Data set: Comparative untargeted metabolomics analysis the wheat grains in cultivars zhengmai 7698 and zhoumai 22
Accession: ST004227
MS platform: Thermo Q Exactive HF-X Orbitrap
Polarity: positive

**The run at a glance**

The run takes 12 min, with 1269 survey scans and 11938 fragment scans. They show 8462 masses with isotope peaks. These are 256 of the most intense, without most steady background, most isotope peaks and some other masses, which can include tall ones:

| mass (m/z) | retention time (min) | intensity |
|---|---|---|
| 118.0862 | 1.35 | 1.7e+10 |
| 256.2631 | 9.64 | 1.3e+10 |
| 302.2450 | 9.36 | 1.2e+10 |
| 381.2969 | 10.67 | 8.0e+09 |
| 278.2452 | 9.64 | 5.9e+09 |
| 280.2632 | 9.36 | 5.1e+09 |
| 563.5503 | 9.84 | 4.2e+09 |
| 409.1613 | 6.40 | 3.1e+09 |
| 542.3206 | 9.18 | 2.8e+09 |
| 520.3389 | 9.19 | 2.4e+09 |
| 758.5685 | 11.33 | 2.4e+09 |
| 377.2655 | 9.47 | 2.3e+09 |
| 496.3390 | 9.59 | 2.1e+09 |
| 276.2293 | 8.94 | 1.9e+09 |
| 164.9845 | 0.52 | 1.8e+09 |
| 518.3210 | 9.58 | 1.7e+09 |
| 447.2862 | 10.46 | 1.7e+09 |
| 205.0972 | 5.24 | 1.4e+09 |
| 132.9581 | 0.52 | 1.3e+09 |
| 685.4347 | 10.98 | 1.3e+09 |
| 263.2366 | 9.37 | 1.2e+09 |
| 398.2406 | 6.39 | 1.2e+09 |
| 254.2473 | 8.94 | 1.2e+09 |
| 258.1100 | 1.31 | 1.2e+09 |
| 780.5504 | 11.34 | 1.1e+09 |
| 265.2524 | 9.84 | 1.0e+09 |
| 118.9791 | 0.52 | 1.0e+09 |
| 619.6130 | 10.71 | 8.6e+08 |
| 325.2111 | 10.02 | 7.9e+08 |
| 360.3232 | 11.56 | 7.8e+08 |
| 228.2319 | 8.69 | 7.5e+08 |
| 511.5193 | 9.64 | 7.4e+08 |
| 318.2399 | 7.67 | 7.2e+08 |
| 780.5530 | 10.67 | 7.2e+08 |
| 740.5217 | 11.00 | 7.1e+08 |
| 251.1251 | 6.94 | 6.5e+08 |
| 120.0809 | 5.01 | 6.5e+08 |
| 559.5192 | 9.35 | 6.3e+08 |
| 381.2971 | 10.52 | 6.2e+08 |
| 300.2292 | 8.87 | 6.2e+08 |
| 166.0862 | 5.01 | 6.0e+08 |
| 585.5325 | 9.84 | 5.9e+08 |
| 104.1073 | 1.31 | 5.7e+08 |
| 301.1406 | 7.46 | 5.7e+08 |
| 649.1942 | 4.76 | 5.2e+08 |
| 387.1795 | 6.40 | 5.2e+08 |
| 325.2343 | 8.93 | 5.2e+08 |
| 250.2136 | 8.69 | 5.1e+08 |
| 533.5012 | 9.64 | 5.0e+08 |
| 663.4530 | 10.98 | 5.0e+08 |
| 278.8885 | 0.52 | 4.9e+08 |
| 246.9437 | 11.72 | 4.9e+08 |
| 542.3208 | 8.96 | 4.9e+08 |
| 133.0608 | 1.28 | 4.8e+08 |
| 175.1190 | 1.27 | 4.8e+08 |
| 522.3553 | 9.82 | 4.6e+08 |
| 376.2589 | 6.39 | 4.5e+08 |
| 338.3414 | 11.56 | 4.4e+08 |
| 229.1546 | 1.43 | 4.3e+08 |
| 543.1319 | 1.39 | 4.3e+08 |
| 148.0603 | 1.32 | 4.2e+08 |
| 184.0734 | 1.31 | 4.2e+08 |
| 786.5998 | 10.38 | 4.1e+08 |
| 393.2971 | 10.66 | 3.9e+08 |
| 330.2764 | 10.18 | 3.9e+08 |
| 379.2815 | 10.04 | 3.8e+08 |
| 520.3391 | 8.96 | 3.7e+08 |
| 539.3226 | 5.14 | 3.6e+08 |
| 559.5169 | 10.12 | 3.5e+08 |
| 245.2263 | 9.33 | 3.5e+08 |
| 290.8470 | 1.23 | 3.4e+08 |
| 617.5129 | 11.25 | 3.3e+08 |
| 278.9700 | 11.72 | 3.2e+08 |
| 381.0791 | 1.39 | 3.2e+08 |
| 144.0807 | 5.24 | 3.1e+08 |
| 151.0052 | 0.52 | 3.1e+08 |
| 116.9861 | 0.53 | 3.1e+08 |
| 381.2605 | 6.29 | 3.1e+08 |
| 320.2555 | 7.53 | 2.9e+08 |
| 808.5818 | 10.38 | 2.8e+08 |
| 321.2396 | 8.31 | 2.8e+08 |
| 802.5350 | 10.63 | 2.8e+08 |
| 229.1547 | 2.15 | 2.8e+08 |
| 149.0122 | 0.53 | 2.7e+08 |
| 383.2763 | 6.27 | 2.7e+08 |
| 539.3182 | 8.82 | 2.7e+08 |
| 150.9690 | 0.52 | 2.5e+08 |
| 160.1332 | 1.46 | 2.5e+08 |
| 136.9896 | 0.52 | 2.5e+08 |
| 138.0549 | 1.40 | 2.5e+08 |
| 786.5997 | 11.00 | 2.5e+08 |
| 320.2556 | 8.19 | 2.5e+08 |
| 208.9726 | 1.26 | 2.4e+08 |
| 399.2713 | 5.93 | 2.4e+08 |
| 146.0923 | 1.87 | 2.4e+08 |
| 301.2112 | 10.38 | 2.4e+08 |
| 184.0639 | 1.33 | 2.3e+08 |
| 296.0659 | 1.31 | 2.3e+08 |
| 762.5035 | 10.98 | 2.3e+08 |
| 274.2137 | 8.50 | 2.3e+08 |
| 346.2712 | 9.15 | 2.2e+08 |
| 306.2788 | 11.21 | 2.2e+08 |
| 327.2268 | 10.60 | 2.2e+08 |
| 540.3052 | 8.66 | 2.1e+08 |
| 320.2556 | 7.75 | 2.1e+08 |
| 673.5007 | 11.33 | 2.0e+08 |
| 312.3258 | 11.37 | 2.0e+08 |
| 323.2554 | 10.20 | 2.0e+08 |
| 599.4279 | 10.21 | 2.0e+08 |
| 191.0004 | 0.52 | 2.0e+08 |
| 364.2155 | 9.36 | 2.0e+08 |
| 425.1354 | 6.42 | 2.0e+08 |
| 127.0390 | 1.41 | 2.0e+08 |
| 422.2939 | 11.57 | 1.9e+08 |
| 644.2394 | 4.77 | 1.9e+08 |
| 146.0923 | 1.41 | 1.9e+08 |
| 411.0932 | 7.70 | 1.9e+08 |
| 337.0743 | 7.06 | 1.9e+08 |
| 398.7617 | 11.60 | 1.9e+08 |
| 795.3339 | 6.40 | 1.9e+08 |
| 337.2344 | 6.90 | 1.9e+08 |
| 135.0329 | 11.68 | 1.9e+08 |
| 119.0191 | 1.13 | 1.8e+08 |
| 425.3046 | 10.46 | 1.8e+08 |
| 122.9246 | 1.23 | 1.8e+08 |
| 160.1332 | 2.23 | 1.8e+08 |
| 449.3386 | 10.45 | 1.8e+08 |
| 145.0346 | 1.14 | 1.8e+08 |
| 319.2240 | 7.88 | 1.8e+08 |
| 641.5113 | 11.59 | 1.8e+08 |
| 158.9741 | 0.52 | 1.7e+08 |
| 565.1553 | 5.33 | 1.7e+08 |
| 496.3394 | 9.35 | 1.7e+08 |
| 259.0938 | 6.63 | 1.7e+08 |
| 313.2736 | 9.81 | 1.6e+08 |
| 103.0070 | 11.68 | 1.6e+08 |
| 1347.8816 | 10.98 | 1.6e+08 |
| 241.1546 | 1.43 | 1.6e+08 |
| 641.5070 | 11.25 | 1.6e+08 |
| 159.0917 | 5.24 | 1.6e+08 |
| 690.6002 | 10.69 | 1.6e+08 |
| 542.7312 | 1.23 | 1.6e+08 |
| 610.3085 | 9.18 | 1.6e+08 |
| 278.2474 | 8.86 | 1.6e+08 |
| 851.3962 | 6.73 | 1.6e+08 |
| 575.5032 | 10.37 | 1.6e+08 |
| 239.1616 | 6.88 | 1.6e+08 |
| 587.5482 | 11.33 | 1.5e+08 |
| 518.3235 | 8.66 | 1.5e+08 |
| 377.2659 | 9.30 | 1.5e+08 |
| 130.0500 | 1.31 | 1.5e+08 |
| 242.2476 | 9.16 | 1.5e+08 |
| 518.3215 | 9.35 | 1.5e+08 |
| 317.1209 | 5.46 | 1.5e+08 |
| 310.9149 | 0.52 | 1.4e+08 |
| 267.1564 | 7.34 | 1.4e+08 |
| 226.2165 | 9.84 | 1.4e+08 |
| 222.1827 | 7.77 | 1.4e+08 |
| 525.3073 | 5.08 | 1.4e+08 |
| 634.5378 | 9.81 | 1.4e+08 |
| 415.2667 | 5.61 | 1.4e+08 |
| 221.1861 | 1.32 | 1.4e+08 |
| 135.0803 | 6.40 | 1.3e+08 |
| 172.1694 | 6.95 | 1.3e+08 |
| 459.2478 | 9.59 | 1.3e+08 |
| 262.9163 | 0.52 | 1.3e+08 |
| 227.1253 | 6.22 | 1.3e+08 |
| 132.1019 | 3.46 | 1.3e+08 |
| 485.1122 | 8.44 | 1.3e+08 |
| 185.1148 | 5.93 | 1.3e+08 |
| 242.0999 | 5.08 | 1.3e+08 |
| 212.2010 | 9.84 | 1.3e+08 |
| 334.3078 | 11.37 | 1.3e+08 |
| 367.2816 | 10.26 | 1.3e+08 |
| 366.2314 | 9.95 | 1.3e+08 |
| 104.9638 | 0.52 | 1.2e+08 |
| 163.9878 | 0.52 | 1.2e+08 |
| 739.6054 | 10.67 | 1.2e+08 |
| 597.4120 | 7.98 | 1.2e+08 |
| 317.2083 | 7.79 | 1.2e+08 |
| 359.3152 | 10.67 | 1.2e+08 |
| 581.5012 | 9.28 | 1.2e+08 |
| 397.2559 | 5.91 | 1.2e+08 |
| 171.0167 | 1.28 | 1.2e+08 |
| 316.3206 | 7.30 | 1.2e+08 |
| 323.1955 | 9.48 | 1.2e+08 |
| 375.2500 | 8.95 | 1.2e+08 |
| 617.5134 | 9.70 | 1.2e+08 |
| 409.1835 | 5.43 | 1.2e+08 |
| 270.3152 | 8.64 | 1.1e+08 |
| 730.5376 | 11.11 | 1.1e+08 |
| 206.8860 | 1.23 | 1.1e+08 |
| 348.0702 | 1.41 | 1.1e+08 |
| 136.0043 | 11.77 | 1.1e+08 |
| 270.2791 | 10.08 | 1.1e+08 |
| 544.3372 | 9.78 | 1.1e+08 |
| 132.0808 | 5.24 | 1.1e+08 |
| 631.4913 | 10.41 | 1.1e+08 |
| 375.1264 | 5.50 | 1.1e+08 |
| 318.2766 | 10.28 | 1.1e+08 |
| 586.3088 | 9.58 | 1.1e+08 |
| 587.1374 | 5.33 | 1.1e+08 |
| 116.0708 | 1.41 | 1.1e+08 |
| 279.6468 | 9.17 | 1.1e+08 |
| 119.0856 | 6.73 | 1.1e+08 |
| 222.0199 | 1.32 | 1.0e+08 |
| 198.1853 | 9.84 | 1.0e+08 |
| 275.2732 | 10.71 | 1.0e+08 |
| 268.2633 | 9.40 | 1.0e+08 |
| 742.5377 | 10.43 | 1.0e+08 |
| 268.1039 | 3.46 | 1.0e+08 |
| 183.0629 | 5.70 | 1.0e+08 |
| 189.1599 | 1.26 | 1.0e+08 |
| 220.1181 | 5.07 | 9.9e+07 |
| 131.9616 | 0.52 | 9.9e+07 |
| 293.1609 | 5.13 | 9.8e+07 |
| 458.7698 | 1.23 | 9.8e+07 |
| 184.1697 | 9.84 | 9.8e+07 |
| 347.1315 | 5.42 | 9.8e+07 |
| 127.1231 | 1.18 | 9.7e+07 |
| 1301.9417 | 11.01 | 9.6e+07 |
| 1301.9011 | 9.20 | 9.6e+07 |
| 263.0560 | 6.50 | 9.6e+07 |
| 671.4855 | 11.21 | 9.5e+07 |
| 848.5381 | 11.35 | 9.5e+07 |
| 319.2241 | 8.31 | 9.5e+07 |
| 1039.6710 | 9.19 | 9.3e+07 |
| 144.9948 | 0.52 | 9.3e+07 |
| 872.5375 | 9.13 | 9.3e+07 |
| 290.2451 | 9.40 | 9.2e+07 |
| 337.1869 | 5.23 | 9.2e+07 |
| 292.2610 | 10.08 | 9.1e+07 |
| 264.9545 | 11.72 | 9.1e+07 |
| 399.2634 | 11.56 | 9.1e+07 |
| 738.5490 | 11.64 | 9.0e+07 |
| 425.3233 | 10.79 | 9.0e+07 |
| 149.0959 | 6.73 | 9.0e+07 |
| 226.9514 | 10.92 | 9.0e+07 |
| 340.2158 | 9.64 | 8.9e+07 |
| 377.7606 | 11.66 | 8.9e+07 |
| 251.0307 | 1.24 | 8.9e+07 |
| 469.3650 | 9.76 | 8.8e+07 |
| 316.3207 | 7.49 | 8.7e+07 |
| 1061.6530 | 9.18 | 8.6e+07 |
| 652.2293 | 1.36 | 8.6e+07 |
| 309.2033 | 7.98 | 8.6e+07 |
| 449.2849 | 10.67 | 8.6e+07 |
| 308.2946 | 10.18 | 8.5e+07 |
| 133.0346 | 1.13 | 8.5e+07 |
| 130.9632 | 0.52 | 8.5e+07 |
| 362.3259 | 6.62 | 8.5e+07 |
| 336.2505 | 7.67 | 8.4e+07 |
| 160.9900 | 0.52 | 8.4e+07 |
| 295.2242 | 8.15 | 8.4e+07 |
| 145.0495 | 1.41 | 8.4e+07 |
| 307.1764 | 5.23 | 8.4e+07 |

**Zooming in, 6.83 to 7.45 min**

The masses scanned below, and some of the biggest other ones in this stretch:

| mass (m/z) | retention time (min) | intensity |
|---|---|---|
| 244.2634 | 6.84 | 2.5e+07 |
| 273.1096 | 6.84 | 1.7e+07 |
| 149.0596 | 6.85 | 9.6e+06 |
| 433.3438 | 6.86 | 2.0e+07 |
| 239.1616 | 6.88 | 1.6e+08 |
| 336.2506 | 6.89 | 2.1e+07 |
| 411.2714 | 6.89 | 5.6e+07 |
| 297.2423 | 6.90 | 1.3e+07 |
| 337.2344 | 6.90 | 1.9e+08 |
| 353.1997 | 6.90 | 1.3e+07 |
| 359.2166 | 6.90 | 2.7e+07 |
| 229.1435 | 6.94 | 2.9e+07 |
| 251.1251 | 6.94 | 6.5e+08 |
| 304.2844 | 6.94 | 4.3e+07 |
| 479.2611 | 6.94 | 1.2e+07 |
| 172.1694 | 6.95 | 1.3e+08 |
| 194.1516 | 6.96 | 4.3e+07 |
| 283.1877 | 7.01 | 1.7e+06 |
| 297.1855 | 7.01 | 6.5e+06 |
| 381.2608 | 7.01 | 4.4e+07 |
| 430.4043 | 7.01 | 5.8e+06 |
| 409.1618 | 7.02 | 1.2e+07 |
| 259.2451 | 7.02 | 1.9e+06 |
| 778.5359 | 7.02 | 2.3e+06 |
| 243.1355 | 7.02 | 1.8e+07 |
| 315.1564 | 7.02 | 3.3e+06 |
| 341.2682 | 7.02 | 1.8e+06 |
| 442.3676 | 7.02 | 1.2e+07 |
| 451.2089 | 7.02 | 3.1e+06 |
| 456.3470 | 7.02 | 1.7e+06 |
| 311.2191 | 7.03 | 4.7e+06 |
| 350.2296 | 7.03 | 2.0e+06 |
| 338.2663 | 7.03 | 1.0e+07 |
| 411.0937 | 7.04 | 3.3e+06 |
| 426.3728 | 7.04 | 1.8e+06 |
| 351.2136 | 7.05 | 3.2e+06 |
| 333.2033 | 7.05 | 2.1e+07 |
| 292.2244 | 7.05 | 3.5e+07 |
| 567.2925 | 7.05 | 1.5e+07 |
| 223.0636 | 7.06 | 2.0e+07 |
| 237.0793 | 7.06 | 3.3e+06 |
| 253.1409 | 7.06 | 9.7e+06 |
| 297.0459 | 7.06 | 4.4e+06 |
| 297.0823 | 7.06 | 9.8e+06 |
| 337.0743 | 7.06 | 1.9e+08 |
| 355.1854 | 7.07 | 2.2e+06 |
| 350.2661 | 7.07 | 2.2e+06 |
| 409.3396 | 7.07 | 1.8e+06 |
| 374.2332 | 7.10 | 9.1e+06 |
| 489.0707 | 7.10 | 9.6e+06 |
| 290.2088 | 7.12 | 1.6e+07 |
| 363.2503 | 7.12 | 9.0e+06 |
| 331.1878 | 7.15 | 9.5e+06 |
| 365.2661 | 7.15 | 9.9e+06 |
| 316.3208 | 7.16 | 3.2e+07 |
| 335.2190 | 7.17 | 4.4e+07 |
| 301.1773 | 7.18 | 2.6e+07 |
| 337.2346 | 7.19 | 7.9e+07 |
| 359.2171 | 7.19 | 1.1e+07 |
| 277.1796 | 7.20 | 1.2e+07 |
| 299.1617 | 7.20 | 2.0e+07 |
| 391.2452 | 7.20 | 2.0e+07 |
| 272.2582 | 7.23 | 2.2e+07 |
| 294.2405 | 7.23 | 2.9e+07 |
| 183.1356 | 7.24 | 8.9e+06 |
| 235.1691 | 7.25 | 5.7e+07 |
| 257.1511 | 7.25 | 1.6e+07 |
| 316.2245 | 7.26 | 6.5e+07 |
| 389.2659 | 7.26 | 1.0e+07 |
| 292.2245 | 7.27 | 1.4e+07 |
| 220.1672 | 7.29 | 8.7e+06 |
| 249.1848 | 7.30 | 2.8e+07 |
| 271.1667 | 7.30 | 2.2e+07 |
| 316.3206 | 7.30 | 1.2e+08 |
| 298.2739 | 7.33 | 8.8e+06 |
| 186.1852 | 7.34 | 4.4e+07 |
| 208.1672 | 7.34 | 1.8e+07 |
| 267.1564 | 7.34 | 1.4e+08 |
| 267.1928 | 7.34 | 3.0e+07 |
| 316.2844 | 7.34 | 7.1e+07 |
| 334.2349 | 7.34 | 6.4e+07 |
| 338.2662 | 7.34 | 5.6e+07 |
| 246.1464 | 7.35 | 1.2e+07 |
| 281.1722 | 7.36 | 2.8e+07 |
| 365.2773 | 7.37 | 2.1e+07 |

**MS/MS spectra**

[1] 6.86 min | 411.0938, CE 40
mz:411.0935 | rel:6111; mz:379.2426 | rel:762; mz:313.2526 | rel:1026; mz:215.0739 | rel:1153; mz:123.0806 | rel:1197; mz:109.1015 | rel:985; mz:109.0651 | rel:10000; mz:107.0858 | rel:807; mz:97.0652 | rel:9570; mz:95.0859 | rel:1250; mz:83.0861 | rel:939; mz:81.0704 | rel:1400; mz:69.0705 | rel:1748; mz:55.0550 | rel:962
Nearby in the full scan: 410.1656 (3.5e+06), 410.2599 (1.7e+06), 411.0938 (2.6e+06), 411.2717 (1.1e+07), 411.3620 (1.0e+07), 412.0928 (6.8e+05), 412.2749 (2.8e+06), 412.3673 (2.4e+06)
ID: Fragments with one fitting formula: 109.1015 C8H13+, 109.0651 C7H9O+, 107.0858 C8H11+, 97.0652 C6H9O+, 95.0859 C7H11+, 83.0861 C6H11+, 81.0704 C6H9+, 69.0705 C5H9+, 55.0550 C4H7+. Candidate ion formulas, none certain: C18H19O11+, score 0.26; C19H15N4O7+, score 0.09. The spectrum may be mixed.

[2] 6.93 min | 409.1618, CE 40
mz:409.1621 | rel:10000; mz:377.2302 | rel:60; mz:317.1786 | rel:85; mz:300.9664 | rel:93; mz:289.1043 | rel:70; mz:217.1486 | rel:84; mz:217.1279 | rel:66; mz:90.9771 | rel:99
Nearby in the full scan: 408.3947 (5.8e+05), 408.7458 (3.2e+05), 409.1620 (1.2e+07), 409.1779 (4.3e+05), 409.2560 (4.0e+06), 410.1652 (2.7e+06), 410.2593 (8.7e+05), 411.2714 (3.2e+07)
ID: Ion formula probably C22H26NaO6+. This scan alone may not settle the call.

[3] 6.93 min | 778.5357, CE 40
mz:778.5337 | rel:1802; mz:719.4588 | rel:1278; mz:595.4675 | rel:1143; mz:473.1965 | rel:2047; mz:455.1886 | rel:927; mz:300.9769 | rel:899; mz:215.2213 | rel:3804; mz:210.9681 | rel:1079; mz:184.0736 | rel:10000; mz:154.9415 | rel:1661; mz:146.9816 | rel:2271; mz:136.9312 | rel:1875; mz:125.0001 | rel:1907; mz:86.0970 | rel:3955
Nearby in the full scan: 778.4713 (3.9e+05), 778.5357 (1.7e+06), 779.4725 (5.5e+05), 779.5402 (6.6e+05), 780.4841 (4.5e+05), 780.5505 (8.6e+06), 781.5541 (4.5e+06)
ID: C44H77NO8P+; most likely C44H76NO8P as [M+H]+. No structure assigned. Likely class: Glycerophospholipids.
Assigned peaks:
m/z 86.0970 C5H12N+
m/z 125.0001 C2H6O4P+
m/z 184.0736 C5H15NO4P+
m/z 778.5337 precursor

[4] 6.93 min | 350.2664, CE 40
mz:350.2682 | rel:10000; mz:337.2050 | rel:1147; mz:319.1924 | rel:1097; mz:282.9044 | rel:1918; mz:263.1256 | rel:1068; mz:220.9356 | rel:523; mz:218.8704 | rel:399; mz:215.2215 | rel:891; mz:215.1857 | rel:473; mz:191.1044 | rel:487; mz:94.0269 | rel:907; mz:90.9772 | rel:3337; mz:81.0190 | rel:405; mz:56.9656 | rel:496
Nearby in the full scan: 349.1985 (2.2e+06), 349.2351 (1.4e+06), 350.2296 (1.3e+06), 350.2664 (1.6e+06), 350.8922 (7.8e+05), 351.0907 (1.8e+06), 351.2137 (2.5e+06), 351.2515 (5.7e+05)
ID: Ion formula probably C19H37NNaO3+. This ion alone may not settle the call. The spectrum may be mixed.

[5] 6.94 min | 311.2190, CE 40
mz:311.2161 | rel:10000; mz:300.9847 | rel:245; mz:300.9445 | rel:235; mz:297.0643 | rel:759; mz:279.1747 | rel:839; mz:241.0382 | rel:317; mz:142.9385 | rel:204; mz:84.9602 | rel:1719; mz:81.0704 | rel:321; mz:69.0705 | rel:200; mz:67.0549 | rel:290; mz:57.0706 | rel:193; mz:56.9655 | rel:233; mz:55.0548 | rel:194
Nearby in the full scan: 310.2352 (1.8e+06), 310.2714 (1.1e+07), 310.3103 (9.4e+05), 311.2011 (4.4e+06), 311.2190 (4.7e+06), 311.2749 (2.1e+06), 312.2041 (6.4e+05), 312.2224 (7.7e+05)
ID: Fragments with one fitting formula: 81.0704 C6H9+, 69.0705 C5H9+, 67.0549 C5H7+, 57.0706 C4H9+, 55.0548 C4H7+. The spectrum may be mixed.

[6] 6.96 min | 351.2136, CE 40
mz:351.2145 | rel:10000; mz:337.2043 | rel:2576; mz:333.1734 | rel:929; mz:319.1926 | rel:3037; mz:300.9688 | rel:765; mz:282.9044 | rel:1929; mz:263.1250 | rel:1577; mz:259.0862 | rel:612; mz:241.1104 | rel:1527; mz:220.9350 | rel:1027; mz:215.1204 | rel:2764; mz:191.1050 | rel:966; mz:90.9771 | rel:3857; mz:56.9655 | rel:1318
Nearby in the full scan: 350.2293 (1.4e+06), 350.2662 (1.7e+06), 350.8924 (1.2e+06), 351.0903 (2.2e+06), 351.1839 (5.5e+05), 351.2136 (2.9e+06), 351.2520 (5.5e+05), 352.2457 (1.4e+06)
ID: Ion formula probably C18H32NaO5+. The spectrum may be mixed.

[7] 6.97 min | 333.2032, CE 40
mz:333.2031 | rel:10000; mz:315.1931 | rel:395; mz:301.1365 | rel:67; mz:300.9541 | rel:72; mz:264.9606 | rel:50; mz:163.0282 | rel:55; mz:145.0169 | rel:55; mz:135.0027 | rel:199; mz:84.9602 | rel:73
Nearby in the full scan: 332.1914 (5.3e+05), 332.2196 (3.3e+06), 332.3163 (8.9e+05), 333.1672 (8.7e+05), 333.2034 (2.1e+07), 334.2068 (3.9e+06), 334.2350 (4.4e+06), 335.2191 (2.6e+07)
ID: Ion formula probably C18H30NaO4+.

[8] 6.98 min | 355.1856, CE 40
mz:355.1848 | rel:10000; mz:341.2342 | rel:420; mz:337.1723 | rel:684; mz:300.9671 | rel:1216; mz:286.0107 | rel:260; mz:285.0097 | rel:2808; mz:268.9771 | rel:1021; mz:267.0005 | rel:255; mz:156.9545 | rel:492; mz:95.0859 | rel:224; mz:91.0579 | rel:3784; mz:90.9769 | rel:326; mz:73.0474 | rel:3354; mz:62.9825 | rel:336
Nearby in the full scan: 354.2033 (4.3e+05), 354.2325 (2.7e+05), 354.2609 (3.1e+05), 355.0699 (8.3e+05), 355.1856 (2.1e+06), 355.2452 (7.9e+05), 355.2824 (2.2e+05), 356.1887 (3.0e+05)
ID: Reads as calcium adduct ion (CaC17H33NO2S+).

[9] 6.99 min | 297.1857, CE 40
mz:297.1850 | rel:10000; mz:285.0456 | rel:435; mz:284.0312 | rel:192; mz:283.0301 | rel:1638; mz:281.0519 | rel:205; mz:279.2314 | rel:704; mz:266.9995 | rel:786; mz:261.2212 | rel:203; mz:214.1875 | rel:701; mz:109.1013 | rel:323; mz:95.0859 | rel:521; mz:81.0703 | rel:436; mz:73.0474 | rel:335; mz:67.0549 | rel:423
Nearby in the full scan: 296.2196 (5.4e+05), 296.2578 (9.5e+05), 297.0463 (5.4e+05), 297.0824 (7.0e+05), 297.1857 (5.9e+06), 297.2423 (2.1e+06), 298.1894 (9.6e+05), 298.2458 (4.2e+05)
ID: Reads as magnesium adduct ion (MgC14H29N2OS+). This scan alone may not settle the call.

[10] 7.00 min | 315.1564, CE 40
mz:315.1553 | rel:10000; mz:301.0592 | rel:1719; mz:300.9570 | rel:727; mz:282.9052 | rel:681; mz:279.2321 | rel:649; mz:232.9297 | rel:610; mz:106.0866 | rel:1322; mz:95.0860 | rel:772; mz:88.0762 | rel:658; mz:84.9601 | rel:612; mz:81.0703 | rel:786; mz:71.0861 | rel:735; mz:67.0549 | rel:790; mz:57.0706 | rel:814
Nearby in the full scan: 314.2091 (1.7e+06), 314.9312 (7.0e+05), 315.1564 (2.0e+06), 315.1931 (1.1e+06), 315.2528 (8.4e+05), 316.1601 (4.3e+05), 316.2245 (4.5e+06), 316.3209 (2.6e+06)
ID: Fragments with one fitting formula: 106.0866 C4H12NO2+, 95.0860 C7H11+, 88.0762 C4H10NO+, 81.0703 C6H9+, 71.0861 C5H11+, 67.0549 C5H7+, 57.0706 C4H9+. The spectrum may be mixed.

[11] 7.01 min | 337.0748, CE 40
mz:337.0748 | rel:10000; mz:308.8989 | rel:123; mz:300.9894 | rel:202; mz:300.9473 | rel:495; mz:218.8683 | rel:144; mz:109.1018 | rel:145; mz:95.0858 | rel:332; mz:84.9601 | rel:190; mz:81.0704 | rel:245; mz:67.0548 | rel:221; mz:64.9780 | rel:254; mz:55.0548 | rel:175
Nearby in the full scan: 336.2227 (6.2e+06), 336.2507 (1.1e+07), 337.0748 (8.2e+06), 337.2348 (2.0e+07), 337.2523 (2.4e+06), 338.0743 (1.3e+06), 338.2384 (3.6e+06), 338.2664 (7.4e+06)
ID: Fragments with one fitting formula: 109.1018 C8H13+, 95.0858 C7H11+, 81.0704 C6H9+, 67.0548 C5H7+, 55.0548 C4H7+. The spectrum may be mixed.

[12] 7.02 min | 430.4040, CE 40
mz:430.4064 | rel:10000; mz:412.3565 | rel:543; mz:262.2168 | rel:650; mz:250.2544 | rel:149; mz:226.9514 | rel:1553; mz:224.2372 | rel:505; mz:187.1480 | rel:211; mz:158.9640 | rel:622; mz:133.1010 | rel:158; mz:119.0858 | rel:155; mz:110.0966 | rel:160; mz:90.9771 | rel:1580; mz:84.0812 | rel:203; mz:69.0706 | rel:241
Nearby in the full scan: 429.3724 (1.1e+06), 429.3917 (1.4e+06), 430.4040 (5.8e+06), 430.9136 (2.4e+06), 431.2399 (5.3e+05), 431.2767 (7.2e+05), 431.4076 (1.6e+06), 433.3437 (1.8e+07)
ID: Fragments with one fitting formula: 133.1010 C10H13+, 119.0858 C9H11+, 110.0966 C7H12N+, 84.0812 C5H10N+, 69.0706 C5H9+.

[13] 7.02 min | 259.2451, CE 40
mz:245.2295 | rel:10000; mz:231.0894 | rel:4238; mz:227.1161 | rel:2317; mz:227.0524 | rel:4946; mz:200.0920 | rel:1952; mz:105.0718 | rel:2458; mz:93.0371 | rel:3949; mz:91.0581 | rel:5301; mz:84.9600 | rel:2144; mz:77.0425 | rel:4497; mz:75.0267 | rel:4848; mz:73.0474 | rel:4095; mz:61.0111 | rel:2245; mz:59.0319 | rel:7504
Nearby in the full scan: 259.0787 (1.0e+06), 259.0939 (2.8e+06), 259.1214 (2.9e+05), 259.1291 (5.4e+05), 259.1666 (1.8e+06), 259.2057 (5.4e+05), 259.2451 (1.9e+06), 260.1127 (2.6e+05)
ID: Unassigned. The spectrum may be mixed.

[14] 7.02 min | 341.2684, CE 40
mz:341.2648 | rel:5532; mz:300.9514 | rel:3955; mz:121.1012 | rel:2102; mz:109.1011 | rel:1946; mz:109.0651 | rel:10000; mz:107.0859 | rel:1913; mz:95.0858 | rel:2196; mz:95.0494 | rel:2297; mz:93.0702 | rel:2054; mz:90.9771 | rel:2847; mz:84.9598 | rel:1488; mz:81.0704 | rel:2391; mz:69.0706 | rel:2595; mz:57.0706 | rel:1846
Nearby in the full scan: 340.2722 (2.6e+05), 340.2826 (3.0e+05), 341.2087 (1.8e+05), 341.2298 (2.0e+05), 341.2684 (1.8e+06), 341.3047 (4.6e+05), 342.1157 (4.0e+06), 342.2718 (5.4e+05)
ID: Fragments with one fitting formula: 121.1012 C9H13+, 109.1011 C8H13+, 109.0651 C7H9O+, 107.0859 C8H11+, 95.0858 C7H11+, 95.0494 C6H7O+, 93.0702 C7H9+, 81.0704 C6H9+, 69.0706 C5H9+, 57.0706 C4H9+.

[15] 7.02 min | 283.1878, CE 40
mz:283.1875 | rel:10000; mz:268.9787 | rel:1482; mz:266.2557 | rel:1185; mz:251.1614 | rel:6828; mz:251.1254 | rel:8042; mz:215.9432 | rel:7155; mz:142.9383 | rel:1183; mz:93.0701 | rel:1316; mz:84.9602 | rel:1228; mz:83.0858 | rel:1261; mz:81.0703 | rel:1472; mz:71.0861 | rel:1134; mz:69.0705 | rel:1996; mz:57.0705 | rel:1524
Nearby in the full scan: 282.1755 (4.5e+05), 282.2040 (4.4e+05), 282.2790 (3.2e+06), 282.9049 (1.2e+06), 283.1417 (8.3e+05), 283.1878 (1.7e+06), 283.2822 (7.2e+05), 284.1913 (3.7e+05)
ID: Ion formula probably C14H28NaO4+. This ion alone may not settle the call. The spectrum may be mixed.

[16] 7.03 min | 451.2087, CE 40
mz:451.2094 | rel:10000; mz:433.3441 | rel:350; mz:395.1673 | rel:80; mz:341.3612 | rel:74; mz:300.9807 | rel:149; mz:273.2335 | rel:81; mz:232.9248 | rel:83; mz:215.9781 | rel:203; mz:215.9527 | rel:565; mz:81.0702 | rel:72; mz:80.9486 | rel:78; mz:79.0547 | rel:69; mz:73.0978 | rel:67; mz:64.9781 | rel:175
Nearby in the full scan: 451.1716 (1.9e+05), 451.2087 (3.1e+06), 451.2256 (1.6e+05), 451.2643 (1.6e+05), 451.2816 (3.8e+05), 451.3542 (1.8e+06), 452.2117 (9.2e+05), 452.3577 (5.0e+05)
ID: Fragments with one fitting formula: 81.0702 C6H9+, 79.0547 C6H7+.

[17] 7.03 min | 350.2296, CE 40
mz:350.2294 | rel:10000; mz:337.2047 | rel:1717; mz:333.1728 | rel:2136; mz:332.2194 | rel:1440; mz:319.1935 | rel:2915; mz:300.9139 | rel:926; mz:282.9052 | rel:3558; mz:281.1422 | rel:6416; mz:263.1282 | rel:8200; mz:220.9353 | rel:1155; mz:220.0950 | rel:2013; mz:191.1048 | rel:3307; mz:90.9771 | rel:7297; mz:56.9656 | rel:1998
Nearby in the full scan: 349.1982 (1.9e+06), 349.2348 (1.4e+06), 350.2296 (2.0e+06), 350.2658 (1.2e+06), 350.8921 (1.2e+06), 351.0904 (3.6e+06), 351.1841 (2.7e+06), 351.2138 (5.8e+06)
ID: Ion formula probably C18H33NNaO4+. This ion alone may not settle the call. Much of the strong signal is not assigned to this ion. The spectrum may be mixed.

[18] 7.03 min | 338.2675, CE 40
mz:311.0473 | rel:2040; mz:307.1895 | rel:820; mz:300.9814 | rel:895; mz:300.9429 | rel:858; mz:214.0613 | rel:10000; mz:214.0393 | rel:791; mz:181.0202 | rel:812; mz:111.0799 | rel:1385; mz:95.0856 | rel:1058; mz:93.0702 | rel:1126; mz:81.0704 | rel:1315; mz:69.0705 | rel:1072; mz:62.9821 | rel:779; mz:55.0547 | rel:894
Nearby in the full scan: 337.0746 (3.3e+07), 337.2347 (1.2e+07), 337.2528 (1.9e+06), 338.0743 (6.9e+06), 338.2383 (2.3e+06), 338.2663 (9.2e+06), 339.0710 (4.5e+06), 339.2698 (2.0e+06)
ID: Ion formula probably C20H36NO3+. This scan alone may not settle the call. Much of the strong signal is not assigned to this ion. The spectrum may be mixed.

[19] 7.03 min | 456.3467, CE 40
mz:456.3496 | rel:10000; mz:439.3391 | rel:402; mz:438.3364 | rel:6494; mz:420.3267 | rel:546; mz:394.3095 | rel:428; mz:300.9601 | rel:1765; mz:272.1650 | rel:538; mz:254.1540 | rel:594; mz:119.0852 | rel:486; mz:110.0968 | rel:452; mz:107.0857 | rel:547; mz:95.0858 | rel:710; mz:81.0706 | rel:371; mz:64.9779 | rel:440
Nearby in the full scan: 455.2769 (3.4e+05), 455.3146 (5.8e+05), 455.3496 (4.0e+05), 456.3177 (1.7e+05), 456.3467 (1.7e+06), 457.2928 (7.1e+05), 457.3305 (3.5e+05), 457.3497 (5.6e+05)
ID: Composition C29H46NO3+; not identified further.
Structure candidates for C29H45NO3 [M+H]+, most likely first:
0.28 Ecalcidene, C=C1C(=CC=C2CCCC3(C)C2CCC3C(C)CCC(=O)N2CCCCC2)CC(O)CC1O
0.72 other
Assigned peaks:
m/z 81.0706 C6H9+
m/z 95.0858 C7H11+
m/z 107.0857 C8H11+
m/z 110.0968 C7H12N+
m/z 119.0852 C9H11+
m/z 254.1540 C17H20NO+
m/z 272.1650 C17H22NO2+
m/z 394.3095 C27H40NO+ loss of C2H6O2
m/z 420.3267 C29H42NO+ loss of 2 H2O
m/z 438.3364 C29H44NO2+ loss of H2O
m/z 456.3496 precursor

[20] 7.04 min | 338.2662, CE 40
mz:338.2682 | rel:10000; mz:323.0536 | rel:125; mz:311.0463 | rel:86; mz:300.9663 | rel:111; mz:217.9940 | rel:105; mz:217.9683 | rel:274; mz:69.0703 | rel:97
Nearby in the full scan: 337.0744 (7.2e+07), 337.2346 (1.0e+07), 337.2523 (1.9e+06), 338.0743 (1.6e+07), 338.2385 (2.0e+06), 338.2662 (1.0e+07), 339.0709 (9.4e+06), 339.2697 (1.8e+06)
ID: Ion formula probably C18H37NNaO3+. This ion alone may not settle the call. The spectrum may be mixed.

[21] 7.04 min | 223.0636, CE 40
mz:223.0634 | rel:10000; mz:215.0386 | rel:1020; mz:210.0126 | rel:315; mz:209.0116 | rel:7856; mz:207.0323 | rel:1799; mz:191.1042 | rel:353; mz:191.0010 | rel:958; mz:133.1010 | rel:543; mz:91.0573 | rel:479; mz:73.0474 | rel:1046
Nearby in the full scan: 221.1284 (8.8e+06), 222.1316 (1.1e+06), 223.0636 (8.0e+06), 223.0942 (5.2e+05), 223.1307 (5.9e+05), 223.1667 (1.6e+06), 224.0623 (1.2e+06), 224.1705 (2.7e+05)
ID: Likely metal adduct ion.

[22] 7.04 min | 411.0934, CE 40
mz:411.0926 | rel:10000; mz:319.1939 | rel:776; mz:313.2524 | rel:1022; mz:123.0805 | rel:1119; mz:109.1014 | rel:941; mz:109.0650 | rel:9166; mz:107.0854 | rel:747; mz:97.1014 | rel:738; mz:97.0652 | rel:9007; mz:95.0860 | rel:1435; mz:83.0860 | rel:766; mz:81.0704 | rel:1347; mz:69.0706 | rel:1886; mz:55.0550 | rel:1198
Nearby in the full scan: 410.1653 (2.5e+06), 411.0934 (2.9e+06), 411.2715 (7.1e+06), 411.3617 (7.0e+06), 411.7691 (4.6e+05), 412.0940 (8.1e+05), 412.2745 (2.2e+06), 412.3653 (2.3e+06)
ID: Fragments with one fitting formula: 109.1014 C8H13+, 109.0650 C7H9O+, 107.0854 C8H11+, 97.1014 C7H13+, 97.0652 C6H9O+, 95.0860 C7H11+, 83.0860 C6H11+, 81.0704 C6H9+, 69.0706 C5H9+, 55.0550 C4H7+. Candidate ion formulas, none certain: C18H19O11+, score 0.38; C19H15N4O7+, score 0.13. The spectrum may be mixed.

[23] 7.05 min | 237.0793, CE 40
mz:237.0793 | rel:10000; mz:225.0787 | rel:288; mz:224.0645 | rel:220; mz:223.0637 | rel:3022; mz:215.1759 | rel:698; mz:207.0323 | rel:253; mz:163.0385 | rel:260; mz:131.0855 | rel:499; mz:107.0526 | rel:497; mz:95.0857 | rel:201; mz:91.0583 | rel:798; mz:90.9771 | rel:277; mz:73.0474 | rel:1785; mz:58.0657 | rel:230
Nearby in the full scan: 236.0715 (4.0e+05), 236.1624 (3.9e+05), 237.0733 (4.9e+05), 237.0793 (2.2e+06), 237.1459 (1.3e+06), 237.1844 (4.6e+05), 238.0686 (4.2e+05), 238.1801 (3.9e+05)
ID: Likely siloxane background ion. The spectrum may be mixed.

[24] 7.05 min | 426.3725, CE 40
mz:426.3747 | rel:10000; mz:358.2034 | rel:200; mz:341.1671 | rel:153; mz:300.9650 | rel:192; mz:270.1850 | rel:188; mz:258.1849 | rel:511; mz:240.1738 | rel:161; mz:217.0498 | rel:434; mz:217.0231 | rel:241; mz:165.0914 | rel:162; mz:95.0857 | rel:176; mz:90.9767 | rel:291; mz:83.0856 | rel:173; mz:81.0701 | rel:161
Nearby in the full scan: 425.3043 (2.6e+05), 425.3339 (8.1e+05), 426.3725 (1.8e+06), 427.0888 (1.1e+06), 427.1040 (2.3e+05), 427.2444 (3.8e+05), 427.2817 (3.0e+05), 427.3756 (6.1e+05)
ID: Ion formula probably C29H48NO+. This scan alone may not settle the call. The spectrum may be mixed.

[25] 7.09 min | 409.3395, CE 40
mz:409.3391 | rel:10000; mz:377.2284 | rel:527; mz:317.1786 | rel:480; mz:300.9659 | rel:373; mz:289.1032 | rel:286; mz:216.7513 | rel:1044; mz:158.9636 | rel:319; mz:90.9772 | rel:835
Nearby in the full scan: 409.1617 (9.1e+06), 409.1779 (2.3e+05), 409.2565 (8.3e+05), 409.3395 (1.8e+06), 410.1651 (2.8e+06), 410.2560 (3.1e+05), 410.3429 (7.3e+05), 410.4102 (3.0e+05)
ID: Composition C22H46N2NaO3+; not identified further. This ion alone may not settle the call. The spectrum may be mixed.

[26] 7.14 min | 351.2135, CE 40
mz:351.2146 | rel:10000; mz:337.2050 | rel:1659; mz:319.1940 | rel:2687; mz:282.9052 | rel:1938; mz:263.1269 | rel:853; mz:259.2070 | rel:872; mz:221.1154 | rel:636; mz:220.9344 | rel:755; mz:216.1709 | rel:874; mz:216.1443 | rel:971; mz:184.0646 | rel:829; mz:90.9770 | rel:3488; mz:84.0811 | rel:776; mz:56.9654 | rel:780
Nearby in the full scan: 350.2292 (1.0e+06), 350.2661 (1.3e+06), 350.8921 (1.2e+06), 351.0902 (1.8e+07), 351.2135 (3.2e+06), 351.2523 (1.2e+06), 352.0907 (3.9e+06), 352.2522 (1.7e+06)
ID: Fragments with one fitting formula: 84.0811 C5H10N+. Commonly read as 84.0811 (lysine or pipecolate immonium), though other structures fit. The spectrum may be mixed.

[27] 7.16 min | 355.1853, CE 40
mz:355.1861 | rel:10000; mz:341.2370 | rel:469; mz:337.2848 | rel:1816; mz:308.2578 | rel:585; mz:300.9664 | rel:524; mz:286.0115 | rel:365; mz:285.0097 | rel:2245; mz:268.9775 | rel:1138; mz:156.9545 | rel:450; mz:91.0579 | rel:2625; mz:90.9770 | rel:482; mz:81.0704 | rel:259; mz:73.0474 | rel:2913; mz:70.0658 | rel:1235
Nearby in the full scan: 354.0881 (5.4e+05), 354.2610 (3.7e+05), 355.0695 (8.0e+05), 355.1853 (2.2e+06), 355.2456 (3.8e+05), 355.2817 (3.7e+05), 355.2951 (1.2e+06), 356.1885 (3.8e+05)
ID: Likely metal adduct ion. The spectrum may be mixed.

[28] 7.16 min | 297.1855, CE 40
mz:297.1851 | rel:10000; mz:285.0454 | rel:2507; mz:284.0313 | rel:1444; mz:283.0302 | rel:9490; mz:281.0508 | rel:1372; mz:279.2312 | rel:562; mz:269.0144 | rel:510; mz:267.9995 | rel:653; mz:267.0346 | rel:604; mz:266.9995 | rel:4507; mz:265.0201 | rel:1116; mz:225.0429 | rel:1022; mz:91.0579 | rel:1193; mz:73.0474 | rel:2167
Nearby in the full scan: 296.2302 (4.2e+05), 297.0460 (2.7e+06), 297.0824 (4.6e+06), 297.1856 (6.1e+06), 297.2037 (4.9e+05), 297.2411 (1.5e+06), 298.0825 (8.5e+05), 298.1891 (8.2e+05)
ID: Reads as magnesium adduct ion (MgC14H29N2OS+). This scan alone may not settle the call. The spectrum may be mixed.

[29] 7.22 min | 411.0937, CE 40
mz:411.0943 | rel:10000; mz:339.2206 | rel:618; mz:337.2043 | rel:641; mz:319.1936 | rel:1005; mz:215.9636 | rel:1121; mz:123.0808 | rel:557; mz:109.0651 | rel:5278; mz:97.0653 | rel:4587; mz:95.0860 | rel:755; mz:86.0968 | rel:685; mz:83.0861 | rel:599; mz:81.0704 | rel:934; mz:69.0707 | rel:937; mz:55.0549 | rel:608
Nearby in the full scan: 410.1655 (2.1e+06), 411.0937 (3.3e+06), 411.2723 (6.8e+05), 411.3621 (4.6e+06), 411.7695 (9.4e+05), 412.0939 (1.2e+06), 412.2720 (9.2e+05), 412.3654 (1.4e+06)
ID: Fragments with one fitting formula: 123.0808 C8H11O+, 109.0651 C7H9O+, 97.0653 C6H9O+, 95.0860 C7H11+, 86.0968 C5H12N+, 83.0861 C6H11+, 81.0704 C6H9+, 69.0707 C5H9+, 55.0549 C4H7+. Candidate ion formulas, none certain: C19H15N4O7+, score 0.15. The spectrum may be mixed.

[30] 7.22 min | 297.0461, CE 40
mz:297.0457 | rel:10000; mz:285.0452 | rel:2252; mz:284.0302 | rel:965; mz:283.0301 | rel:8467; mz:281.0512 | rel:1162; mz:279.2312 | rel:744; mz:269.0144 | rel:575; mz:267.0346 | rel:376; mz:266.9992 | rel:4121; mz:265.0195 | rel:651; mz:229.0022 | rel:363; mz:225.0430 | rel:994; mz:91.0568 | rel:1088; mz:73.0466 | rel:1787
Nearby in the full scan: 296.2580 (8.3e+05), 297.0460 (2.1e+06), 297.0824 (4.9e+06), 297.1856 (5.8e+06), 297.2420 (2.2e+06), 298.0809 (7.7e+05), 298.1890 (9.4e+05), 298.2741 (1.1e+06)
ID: Candidate ion formulas, none certain: C13H14ClN2O2S+, score 0.63; C12H14N2O3PS+, score 0.08. The first would be C13H13ClN2O2S as [M+H]+. Assuming C13H14ClN2O2S+: fragments: 283.0301 C12H12ClN2O2S+, 269.0144 C11H10ClN2O2S+, 267.0346 C12H12ClN2OS+, 266.9992 C11H8ClN2O2S+, 265.0195 C12H10ClN2OS+, 225.0430 C10H10ClN2O2+. The spectrum may be mixed.

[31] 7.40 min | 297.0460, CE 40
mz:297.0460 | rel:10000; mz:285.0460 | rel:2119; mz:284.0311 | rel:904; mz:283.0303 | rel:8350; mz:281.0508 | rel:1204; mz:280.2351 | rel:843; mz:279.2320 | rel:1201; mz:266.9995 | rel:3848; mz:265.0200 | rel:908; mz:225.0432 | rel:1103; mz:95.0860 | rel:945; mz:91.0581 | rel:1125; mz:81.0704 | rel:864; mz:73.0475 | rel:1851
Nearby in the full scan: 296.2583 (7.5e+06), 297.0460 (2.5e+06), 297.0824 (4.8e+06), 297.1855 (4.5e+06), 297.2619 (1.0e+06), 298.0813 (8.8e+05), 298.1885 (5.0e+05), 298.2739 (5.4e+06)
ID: Candidate ion formulas, none certain: C10H17O6S2+, score 0.71; C9H13O11+, score 0.23. The first would be C10H16O6S2 as [M+H]+. Assuming C10H17O6S2+: peaks explained: 283.0303 C9H15O6S2+, 266.9995 C8H11O6S2+, 265.0200 C9H13O5S2+, 225.0432 C7H13O6S+, 95.0860 C7H11+, 91.0581 C4H11S+, 81.0704 C6H9+. The spectrum may be mixed.

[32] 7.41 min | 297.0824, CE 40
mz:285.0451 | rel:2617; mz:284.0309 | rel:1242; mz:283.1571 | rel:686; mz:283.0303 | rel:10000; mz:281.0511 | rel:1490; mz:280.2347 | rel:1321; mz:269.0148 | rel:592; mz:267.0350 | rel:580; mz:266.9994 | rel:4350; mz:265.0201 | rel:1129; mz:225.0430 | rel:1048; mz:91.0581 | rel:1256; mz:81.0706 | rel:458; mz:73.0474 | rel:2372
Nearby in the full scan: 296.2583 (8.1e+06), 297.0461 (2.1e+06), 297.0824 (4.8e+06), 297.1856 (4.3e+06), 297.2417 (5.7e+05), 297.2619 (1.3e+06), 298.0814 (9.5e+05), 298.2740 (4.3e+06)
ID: Likely metal adduct ion. This scan alone may not settle the call. The spectrum may be mixed.

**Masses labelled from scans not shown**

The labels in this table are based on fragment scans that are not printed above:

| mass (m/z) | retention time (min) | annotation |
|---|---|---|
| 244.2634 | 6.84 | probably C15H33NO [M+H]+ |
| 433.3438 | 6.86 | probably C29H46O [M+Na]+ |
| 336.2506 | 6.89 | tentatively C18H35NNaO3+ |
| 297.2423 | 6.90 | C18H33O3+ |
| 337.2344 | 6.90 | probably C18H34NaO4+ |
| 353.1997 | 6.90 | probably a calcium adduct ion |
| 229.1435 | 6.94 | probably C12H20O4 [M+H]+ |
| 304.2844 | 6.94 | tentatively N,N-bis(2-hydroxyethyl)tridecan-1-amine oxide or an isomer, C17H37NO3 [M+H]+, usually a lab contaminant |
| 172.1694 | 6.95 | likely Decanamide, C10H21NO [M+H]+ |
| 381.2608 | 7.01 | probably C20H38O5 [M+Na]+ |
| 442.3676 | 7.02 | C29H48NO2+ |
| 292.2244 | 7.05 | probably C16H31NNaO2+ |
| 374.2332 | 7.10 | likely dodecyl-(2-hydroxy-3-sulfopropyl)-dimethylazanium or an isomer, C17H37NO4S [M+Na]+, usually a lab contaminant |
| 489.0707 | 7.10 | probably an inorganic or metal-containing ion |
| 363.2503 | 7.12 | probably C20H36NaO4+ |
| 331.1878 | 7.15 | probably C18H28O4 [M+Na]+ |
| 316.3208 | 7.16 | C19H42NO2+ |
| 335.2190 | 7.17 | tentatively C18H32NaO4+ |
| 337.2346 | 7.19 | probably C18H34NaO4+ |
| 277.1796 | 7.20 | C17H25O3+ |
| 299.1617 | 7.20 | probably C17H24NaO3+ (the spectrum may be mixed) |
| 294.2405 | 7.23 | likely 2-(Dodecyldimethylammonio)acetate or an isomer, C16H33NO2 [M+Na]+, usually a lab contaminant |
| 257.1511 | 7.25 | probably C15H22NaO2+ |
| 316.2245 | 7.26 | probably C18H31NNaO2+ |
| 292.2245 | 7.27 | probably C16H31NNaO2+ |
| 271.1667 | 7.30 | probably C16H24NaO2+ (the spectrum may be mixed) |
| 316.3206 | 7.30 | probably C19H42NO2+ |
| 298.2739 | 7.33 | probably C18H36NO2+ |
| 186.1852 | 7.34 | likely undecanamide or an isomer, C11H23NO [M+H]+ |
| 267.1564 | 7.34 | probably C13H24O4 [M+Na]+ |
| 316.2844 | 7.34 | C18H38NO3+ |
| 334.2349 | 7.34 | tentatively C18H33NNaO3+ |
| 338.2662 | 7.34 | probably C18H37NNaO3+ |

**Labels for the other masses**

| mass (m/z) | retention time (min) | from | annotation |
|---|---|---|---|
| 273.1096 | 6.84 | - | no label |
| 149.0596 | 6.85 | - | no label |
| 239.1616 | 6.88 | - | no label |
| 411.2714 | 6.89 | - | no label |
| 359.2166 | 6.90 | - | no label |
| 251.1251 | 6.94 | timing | probably [M+Na]+ of the molecule that gives 229.1435 (C12H20O4) |
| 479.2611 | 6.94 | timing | probably [2M+Na]+ of the molecule that gives 229.1435 (C12H20O4) |
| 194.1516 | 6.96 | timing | probably [M+Na]+ of the molecule that gives 172.1694 (likely Decanamide) |
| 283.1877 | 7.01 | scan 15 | tentatively C14H28NaO4+ (the spectrum may be mixed) |
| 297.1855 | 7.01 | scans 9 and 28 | probably a magnesium adduct ion |
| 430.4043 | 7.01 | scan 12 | no label |
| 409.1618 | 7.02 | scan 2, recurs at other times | tentatively C22H26NaO6+ (perhaps background, or a peak's tail) |
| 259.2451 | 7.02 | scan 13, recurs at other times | no label (perhaps background, or a peak's tail) |
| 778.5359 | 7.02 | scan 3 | probably C44H76NO8P [M+H]+ |
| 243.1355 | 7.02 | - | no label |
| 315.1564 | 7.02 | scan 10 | no label |
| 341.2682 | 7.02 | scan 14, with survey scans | probably an isotope peak of 338.2663 |
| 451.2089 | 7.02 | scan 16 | no label |
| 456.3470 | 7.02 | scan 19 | C29H46NO3+ |
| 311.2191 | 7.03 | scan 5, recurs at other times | no label (perhaps background, or a peak's tail) |
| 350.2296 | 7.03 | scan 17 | tentatively C18H33NNaO4+ (the spectrum may be mixed) |
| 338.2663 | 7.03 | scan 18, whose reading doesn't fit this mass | no label |
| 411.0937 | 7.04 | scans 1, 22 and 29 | no label |
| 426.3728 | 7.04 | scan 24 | tentatively C29H48NO+ (the spectrum may be mixed) |
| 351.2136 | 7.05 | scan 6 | tentatively C18H32NaO5+ (the spectrum may be mixed) |
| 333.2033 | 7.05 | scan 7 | tentatively C18H30NaO4+ |
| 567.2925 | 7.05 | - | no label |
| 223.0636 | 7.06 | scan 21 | probably a metal adduct ion |
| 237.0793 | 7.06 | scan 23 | probably a siloxane background ion |
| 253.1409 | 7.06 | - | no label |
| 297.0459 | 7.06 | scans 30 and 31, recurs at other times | no label (perhaps background, or a peak's tail) |
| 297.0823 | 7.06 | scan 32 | probably a metal adduct ion |
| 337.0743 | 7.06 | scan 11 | no label |
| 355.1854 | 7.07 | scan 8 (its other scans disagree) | probably a calcium adduct ion |
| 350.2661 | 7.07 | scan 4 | tentatively C19H37NNaO3+ (the spectrum may be mixed) |
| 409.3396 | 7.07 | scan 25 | probably C22H46N2NaO3+ (the spectrum may be mixed) |
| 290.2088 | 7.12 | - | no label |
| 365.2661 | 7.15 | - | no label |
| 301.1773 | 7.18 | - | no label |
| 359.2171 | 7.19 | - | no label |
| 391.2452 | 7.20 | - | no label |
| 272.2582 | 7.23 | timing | probably [M+H]+ of the molecule that gives 294.2405 (likely 2-(Dodecyldimethylammonio)acetate or an isomer), usually a lab contaminant |
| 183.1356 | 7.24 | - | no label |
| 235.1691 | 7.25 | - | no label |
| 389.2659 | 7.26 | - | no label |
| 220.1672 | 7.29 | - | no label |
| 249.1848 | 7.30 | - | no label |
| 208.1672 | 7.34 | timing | probably [M+Na]+ of the molecule that gives 186.1852 (likely undecanamide or an isomer) |
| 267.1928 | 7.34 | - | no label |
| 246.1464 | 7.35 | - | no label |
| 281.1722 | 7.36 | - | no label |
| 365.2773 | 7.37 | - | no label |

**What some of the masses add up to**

- At 6.94 min, 3 masses probably come from one molecule, C12H20O4: 229.1435 [M+H]+, 251.1251 [M+Na]+ and 479.2611 [2M+Na]+.
- At 6.95 min, 2 masses probably come from one molecule, likely Decanamide (C10H21NO): 172.1694 [M+H]+ and 194.1516 [M+Na]+.
- At 7.23 min, 2 masses probably come from one molecule, likely 2-(Dodecyldimethylammonio)acetate or an isomer (C16H33NO2), usually a lab contaminant: 294.2405 [M+Na]+ and 272.2582 [M+H]+.
- At 7.34 min, 2 masses probably come from one molecule, likely undecanamide or an isomer (C11H23NO): 186.1852 [M+H]+ and 208.1672 [M+Na]+.